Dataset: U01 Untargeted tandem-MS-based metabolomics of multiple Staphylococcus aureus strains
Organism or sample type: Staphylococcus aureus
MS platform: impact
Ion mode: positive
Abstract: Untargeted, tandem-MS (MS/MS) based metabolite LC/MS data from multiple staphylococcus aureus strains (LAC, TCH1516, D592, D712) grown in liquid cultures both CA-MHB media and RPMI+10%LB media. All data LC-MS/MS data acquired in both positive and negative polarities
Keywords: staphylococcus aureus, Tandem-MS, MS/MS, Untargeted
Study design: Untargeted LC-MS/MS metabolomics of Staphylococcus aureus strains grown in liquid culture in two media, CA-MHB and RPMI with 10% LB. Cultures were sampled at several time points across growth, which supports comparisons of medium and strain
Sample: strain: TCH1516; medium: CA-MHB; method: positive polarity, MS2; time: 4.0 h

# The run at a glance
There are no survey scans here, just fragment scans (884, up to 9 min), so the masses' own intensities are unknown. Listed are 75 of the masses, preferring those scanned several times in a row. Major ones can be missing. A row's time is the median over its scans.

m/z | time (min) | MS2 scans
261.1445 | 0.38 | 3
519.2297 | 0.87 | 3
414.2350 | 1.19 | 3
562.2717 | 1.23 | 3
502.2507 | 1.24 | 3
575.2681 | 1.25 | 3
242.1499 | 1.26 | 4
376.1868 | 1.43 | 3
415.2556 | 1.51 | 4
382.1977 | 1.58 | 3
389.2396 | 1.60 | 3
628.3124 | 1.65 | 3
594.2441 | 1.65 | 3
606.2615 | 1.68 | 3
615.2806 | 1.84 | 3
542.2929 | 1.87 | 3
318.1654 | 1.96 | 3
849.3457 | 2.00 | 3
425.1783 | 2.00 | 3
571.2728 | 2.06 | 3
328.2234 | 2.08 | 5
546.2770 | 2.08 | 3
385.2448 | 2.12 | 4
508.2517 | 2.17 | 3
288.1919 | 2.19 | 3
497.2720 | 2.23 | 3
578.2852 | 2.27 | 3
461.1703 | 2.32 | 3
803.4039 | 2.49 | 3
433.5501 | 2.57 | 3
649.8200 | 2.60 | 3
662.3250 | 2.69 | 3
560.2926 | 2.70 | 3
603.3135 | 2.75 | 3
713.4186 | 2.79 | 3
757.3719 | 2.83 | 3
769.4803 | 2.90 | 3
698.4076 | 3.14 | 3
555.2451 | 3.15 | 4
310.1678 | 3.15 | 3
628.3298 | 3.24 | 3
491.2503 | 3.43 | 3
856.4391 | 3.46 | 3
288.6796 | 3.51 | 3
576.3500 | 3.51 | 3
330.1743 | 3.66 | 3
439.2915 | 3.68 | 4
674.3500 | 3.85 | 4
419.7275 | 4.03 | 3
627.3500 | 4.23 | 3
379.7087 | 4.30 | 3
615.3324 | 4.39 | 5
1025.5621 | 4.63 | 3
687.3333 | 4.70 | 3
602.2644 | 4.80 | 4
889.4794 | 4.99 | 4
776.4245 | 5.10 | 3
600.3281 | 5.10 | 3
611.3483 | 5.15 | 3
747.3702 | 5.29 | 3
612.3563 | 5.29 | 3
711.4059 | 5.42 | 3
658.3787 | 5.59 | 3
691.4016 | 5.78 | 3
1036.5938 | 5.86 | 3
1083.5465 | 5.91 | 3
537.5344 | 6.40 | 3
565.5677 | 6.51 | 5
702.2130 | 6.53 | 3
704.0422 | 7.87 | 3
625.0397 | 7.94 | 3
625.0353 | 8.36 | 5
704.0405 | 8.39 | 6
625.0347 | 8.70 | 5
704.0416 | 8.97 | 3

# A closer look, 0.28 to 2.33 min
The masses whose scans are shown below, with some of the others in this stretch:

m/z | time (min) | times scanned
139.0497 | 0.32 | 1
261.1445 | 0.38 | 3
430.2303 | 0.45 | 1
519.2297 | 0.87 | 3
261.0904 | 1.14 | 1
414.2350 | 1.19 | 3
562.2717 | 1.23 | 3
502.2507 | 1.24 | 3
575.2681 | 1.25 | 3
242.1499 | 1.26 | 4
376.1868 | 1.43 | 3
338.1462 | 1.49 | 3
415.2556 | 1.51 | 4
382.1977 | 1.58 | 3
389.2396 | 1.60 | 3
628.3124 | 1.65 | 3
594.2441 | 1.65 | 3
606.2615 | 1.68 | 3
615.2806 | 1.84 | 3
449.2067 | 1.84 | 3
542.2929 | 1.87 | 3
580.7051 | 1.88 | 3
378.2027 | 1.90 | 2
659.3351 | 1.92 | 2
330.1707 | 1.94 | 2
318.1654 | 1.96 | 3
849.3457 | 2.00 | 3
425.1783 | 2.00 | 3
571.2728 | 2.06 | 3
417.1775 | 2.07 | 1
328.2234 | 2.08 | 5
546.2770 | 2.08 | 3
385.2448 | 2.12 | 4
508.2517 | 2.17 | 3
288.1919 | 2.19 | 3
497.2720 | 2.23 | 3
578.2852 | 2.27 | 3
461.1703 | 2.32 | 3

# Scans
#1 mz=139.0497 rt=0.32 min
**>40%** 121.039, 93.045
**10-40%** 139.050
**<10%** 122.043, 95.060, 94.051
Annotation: Urocanic acid, C6H6N2O2, [M+H]+, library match (level 2). SMILES O=C(O)C=Cc1c[nH]cn1.
Peaks: m/z 139.050 C6H7N2O2+ (precursor) | m/z 121.039 C6H5N2O+ loss of H2O | m/z 95.060 C5H7N2+ loss of CO2 | m/z 93.045 C5H5N2+ loss of CH2O2

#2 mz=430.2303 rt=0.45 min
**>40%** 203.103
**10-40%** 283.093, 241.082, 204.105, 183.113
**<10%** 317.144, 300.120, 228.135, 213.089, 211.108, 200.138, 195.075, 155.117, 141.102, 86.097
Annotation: Ion C18H32N5O7+, likely [M+H]+ of C18H31N5O7; structure open. (p = 0.98). Class: Polypeptides.
Peaks: m/z 317.144 C12H21N4O6+ | m/z 283.093 C12H15N2O6+ | m/z 241.082 C10H13N2O5+ | m/z 211.108 C10H15N2O3+ | m/z 203.103 C8H15N2O4+ | m/z 200.138 C9H18N3O2+ | m/z 183.113 C9H15N2O2+ | m/z 141.102 C7H13N2O+ | m/z 86.097 C5H12N+

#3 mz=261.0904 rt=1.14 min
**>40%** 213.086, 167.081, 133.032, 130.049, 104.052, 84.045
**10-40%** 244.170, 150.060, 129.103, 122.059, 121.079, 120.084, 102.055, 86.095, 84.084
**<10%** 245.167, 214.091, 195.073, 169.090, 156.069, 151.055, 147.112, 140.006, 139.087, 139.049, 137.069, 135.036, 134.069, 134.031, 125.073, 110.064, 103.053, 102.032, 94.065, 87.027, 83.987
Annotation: Formula C10H16N2O4S, ion [M+H]+. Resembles PyroGlu-Met (N(C(=O)C1CCC(=O)N1)C(CCSC)C(=O)O) but not peak for peak; possibly an isomer.
Peaks: m/z 213.086 C9H13N2O4+ loss of CH4S | m/z 167.081 C8H11N2O2+ loss of C2H6O2S | m/z 139.087 C7H11N2O+ | m/z 133.032 C5H9O2S+ | m/z 130.049 C5H8NO3+ | m/z 122.059 C7H8NO+ | m/z 120.084 C5H14NS+ | m/z 104.052 C4H10NS+ | m/z 102.055 C4H8NO2+ | m/z 94.065 C6H8N+ | m/z 86.095 C5H12N+ | m/z 84.045 C4H6NO+

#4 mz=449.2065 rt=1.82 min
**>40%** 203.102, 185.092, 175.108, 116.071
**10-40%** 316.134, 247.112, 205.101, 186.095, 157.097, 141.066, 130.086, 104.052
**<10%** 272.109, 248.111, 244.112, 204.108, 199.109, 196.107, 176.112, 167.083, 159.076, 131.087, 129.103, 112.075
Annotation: Tentatively CSCCC(NC(=O)C(NC(=O)C(N)C(C)O)C(C)O)C(=O)N1CCCC1C(=O)O or a related isomer (C18H32N4O7S, [M+H]+). (p = 0.60). Class: Carboxylic acids and derivatives.
Peaks: m/z 247.112 C10H19N2O3S+ | m/z 203.102 C8H15N2O4+ | m/z 185.092 C8H13N2O3+ | m/z 175.108 C7H15N2O3+ | m/z 167.083 C5H15N2O2S+ | m/z 159.076 C6H11N2O3+ | m/z 157.097 C7H13N2O2+ | m/z 141.066 C6H9N2O2+ | m/z 130.086 C6H12NO2+ | m/z 116.071 C5H10NO2+ | m/z 112.075 C6H10NO+ | m/z 104.052 C4H10NS+

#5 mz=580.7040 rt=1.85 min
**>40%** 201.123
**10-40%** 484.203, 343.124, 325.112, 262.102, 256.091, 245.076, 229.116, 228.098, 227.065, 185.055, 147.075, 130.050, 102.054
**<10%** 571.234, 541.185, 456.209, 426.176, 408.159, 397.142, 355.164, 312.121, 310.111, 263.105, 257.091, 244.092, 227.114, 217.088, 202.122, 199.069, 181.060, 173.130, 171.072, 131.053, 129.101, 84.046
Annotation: Small ions: 147.075 C5H11N2O3+, 102.054 C4H8NO2+. No confident formula. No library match.

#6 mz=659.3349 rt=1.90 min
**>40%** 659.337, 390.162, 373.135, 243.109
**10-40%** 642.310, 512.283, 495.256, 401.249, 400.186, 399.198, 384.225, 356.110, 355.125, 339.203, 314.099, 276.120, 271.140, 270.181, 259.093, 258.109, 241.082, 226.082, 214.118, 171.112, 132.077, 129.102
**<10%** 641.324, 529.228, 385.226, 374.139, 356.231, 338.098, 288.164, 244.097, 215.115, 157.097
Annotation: Ion C27H47N8O11+, likely [M+H]+ of C27H46N8O11; structure open. (p = 0.89).
Peaks: m/z 659.337 C27H47N8O11+ (precursor) | m/z 642.310 C27H44N7O11+ loss of NH3 | m/z 641.324 C27H45N8O10+ loss of H2O | m/z 373.135 C14H21N4O8+ | m/z 356.231 C21H30N3O2+ | m/z 270.181 C13H24N3O3+ | m/z 244.097 C14H14NO3+ | m/z 214.118 C9H16N3O3+ | m/z 171.112 C8H15N2O2+ | m/z 157.097 C7H13N2O2+ | m/z 132.077 C4H10N3O2+ | m/z 129.102 C6H13N2O+
Candidates for C27H46N8O11 [M+H]+, with the chance of each: CCC(C)C(N)C(=O)NCC(=O)NC(C(=O)NC(CC(N)=O)C(=O)NC(CCC(N)=O)C(=O)NC(CCC(=O)O)C(=O)O)C(C)C (in silico) 16% | not listed 84%

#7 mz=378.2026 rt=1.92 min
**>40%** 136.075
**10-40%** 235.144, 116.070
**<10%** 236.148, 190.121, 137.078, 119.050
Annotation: [M+H]+ of C19H27N3O5; probably Tyr-Val-Pro, CC(C)C(NC(=O)C(N)Cc1ccc(O)cc1)C(=O)N1CCCC1C(=O)O or a near isomer. (p = 0.79).
Peaks: m/z 235.144 C13H19N2O2+ | m/z 136.075 C8H10NO+ | m/z 119.050 C8H7O+ | m/z 116.070 C5H10NO2+

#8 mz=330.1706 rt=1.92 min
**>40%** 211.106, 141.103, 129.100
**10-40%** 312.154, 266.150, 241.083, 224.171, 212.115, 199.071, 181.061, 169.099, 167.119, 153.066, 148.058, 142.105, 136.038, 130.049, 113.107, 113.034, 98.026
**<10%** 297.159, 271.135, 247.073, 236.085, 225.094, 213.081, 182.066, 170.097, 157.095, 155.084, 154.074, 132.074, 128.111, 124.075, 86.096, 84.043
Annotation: Small ions: 113.107 C6H13N2+, 113.034 C4H5N2O2+, 86.096 C5H12N+. No confident formula. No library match.

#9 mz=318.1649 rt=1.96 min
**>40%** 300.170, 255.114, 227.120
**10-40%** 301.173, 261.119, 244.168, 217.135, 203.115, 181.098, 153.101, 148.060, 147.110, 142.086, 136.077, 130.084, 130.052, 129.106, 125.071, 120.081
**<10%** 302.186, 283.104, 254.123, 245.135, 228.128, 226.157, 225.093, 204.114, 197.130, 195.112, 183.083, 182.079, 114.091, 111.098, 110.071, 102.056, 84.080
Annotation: Best ion formula, uncertain: C13H24N3O6+. A better scan would help confirm this.

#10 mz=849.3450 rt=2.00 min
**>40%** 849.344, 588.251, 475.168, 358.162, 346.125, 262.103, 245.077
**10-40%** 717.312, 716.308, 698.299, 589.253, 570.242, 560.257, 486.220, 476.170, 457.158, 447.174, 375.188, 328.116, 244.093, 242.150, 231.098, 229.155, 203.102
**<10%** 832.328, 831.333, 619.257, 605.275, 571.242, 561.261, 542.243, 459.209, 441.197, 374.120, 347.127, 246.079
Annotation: Best ion formula, uncertain: C33H53N8O18+. (p = 0.67).
Peaks: m/z 849.344 C33H53N8O18+ (precursor) | m/z 831.333 C33H51N8O17+ loss of H2O | m/z 242.150 C11H20N3O3+ | m/z 229.155 C11H21N2O3+

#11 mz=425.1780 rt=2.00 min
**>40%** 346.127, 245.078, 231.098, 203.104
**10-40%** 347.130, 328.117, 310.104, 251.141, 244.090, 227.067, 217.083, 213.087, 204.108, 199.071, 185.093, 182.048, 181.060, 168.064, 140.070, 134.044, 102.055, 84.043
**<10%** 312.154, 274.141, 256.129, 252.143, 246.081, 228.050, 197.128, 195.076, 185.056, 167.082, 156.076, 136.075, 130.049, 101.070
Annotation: Small ions: 130.049 C5H8NO3+, 102.055 C4H8NO2+, 101.070 C4H9N2O+. No confident formula. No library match.

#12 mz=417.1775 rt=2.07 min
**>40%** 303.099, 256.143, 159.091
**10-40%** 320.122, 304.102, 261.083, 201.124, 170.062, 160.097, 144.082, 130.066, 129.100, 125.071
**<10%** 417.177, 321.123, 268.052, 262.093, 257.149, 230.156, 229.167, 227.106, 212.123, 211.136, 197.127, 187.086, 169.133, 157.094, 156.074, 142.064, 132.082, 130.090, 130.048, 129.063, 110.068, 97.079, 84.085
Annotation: [M+H]+ of C20H24N4O6; probably O=C(O)CC(NC(=O)C(Cc1c[nH]c2ccccc12)NC(=O)C1CCCN1)C(=O)O or a near isomer. (p = 0.73).
Peaks: m/z 417.177 C20H25N4O6+ (precursor) | m/z 320.122 C15H18N3O5+ loss of C5H7NO | m/z 261.083 C8H13N4O6+ | m/z 256.143 C15H18N3O+ | m/z 227.106 C15H15O2+ | m/z 212.123 C6H18N3O5+ | m/z 201.124 C9H17N2O3+ | m/z 197.127 C10H17N2O2+ | m/z 187.086 C11H11N2O+ | m/z 169.133 C9H17N2O+ | m/z 159.091 C10H11N2+ | m/z 144.082 C10H10N+ | m/z 142.064 C10H8N+ | m/z 129.100 C6H13N2O+ | m/z 125.071 C6H9N2O+

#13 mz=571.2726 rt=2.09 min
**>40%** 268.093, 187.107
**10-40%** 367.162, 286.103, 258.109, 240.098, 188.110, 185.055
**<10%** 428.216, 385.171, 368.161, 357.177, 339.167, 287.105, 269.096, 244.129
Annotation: Ion C24H39N6O10+, likely [M+H]+ of C24H38N6O10; structure open. (p = 0.81).
Peaks: m/z 385.171 C16H25N4O7+ | m/z 339.167 C15H23N4O5+ | m/z 286.103 C11H16N3O6+ | m/z 244.129 C10H18N3O4+ | m/z 187.107 C8H15N2O3+

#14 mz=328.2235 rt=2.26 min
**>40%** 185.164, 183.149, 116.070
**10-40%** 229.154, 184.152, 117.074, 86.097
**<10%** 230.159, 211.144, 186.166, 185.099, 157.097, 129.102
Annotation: Ion C16H30N3O4+, likely [M+H]+ of C16H29N3O4; structure open. (p = 0.97).
Peaks: m/z 229.154 C11H21N2O3+ loss of C5H9NO | m/z 211.144 C11H19N2O2+ | m/z 185.164 C10H21N2O+ | m/z 183.149 C10H19N2O+ | m/z 129.102 C6H13N2O+ | m/z 116.070 C5H10NO2+ | m/z 86.097 C5H12N+
Candidates for C16H29N3O4 [M+H]+, with the chance of each: Val-Leu-Pro, CC(C)CC(NC(=O)C(N)C(C)C)C(=O)N1CCCC1C(=O)O 29% | Val-Ile-Pro, CCC(C)C(NC(=O)C(N)C(C)C)C(=O)N1CCCC1C(=O)O 15% | Ile-Val-Pro, CCC(C)C(N)C(=O)NC(C(=O)N1CCCC1C(=O)O)C(C)C 3% | Leu-Val-Pro, CC(C)CC(N)C(=O)NC(C(=O)N1CCCC1C(=O)O)C(C)C 3% | not listed 50%

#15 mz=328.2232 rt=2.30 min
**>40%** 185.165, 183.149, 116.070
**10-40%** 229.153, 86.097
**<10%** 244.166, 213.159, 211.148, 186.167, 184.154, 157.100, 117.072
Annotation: Ion C16H30N3O4+, likely [M+H]+ of C16H29N3O4; structure open. (p = 0.98).
Peaks: m/z 229.153 C11H21N2O3+ loss of C5H9NO | m/z 213.159 C11H21N2O2+ | m/z 185.165 C10H21N2O+ | m/z 183.149 C10H19N2O+ | m/z 157.100 C12H13+ | m/z 116.070 C5H10NO2+ | m/z 86.097 C5H12N+
Candidates for C16H29N3O4 [M+H]+, with the chance of each: Val-Leu-Pro, CC(C)CC(NC(=O)C(N)C(C)C)C(=O)N1CCCC1C(=O)O 29% | Val-Ile-Pro, CCC(C)C(NC(=O)C(N)C(C)C)C(=O)N1CCCC1C(=O)O 15% | Ile-Val-Pro, CCC(C)C(N)C(=O)NC(C(=O)N1CCCC1C(=O)O)C(C)C 3% | Leu-Val-Pro, CC(C)CC(N)C(=O)NC(C(=O)N1CCCC1C(=O)O)C(C)C 3% | not listed 50%

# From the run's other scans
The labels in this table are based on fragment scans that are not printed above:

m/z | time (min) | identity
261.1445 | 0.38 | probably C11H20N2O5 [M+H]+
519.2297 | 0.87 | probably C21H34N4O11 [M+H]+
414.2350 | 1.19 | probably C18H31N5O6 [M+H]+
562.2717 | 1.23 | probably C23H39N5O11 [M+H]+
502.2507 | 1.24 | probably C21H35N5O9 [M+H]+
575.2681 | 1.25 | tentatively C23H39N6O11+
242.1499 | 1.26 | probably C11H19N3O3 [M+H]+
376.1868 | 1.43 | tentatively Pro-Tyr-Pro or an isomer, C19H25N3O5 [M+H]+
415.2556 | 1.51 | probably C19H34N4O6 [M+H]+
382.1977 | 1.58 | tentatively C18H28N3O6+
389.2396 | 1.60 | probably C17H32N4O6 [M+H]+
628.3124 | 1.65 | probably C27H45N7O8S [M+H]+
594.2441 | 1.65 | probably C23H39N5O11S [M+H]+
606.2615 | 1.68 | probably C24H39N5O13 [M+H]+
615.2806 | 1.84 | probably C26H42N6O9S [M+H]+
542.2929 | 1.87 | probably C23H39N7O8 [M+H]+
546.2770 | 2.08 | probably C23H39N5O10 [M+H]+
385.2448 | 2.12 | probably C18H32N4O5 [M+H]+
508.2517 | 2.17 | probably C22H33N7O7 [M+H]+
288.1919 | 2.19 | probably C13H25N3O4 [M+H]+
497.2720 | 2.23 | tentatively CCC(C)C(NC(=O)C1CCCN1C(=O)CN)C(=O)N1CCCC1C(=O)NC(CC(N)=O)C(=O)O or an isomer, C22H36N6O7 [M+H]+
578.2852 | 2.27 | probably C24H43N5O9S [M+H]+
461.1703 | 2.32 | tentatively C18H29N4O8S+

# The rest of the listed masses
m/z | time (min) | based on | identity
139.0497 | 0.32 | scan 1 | putatively Urocanic acid, C6H6N2O2 [M+H]+
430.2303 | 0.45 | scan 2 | probably C18H31N5O7 [M+H]+
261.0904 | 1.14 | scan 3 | tentatively PyroGlu-Met or an isomer, C10H16N2O4S [M+H]+
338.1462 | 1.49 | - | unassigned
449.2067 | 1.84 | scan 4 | tentatively CSCCC(NC(=O)C(NC(=O)C(N)C(C)O)C(C)O)C(=O)N1CCCC1C(=O)O or an isomer, C18H32N4O7S [M+H]+
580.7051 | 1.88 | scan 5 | unassigned
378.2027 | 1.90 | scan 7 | likely Tyr-Val-Pro or an isomer, C19H27N3O5 [M+H]+
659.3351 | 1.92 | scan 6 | probably C27H46N8O11 [M+H]+
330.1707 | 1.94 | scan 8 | unassigned
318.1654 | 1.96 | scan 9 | tentatively C13H24N3O6+
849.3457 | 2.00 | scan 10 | tentatively C33H53N8O18+
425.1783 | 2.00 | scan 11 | unassigned
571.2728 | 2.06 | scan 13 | probably C24H38N6O10 [M+H]+
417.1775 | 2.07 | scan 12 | likely O=C(O)CC(NC(=O)C(Cc1c[nH]c2ccccc12)NC(=O)C1CCCN1)C(=O)O or an isomer, C20H24N4O6 [M+H]+
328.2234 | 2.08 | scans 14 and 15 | probably C16H29N3O4 [M+H]+